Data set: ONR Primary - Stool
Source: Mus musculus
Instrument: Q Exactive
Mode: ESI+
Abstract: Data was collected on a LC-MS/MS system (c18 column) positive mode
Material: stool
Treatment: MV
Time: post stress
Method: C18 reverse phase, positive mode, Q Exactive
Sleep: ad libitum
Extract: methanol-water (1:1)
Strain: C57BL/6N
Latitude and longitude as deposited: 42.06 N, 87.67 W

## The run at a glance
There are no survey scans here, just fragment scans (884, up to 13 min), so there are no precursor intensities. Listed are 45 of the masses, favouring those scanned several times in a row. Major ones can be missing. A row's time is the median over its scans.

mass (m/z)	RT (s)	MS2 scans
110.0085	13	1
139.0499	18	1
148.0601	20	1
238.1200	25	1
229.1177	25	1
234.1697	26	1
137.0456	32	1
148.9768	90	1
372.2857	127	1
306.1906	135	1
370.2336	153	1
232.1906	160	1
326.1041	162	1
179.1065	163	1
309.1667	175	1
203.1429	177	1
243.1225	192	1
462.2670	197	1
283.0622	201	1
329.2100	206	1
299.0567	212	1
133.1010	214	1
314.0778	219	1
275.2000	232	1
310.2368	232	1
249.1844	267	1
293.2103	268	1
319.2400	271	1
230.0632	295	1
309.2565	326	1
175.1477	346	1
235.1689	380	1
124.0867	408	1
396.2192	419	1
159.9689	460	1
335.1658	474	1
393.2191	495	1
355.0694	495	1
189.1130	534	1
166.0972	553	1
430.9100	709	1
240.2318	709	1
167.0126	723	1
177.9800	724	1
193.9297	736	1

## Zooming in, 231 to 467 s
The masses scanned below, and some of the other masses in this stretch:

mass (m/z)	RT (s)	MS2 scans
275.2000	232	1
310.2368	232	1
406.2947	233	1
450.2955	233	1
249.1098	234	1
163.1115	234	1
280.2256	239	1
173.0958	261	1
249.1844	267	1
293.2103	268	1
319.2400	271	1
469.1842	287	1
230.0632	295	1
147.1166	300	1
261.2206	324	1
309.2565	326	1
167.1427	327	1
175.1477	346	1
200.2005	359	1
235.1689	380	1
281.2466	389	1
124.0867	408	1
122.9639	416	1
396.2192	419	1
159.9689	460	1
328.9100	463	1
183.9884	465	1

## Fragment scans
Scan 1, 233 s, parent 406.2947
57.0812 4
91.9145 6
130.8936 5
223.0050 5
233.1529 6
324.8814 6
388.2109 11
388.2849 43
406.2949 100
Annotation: Tentative composition C24H40NO4+. Estimated probability 0.86.
Fragment ions: 406.2949 precursor | 388.2849 C24H38NO3+ loss of H2O | 233.1529 C15H21O2+

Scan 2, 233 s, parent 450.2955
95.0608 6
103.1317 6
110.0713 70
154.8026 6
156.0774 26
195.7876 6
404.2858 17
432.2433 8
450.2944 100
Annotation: Ion C24H40N3O5+, likely [M+H]+ of C24H39N3O5; structure open. Estimated probability 0.74.
Fragment ions: 450.2944 precursor | 156.0774 C6H10N3O2+ | 110.0713 C5H8N3+ | 95.0608 C5H7N2+

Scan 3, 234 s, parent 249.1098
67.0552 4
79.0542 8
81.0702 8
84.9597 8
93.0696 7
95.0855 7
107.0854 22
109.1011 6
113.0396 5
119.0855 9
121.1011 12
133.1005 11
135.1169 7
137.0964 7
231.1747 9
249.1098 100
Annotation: Tentative composition C12H18NaO4+. Estimated probability 0.59.
Fragment ions: 249.1098 precursor | 137.0964 C9H13O+ | 135.1169 C10H15+ | 133.1005 C10H13+ | 121.1011 C9H13+ | 119.0855 C9H11+ | 109.1011 C8H13+ | 107.0854 C8H11+ | 95.0855 C7H11+ | 93.0696 C7H9+ | 81.0702 C6H9+ | 79.0542 C6H7+

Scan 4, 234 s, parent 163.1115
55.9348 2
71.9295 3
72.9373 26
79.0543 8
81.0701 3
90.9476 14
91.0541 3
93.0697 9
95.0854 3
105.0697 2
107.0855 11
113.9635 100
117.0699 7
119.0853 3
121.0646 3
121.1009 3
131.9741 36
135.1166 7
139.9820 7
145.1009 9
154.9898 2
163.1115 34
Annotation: Tentative composition C11H15O+. Some main peaks are unassigned, so the spectrum may be mixed.

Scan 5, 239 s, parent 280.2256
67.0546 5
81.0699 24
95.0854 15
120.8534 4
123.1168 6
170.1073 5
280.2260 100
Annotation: The ion is C17H30NO2+. Estimated probability 0.97.
Fragment ions: 280.2260 precursor | 123.1168 C9H15+ | 95.0854 C7H11+ | 81.0699 C6H9+ | 67.0546 C5H7+

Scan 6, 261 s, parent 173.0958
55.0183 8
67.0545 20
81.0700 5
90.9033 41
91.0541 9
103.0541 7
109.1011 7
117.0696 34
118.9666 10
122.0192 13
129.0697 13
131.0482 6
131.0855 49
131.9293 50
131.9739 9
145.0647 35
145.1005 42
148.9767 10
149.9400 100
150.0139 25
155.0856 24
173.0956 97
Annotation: The ion is C12H13O+.

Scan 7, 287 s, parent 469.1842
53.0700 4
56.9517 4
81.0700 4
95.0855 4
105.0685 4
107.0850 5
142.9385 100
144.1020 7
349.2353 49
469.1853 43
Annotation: Small ions: 144.1020 C7H14NO2+, 107.0850 C8H11+. No formula scored well. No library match.

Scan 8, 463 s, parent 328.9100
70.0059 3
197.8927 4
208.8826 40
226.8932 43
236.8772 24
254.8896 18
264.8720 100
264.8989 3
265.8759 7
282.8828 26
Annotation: Reads as inorganic or metal-containing ion. Estimated probability 0.80.

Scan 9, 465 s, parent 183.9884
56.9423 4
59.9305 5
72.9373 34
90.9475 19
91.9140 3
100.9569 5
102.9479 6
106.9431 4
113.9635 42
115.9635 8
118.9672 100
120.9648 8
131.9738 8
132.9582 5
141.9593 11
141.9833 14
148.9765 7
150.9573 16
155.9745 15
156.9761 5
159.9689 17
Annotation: Reads as inorganic or metal-containing ion. Estimated probability 0.80.

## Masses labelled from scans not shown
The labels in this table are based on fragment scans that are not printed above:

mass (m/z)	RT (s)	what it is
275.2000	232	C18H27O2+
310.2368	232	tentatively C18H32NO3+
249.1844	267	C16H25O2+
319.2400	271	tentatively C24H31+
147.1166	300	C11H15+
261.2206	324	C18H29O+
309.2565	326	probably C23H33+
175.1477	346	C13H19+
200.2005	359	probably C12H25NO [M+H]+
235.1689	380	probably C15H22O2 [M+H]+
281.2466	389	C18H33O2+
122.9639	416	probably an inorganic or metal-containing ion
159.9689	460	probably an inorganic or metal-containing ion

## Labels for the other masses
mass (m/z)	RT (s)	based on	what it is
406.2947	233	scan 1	tentatively C24H40NO4+
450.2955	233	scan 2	probably C24H39N3O5 [M+H]+
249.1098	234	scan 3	tentatively C12H18NaO4+
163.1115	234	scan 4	tentatively C11H15O+ (the spectrum may be mixed)
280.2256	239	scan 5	C17H30NO2+
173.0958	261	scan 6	probably C12H13O+
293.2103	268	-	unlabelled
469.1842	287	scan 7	unlabelled
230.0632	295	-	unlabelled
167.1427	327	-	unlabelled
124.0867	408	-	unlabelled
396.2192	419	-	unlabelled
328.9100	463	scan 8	probably an inorganic or metal-containing ion
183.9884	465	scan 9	probably an inorganic or metal-containing ion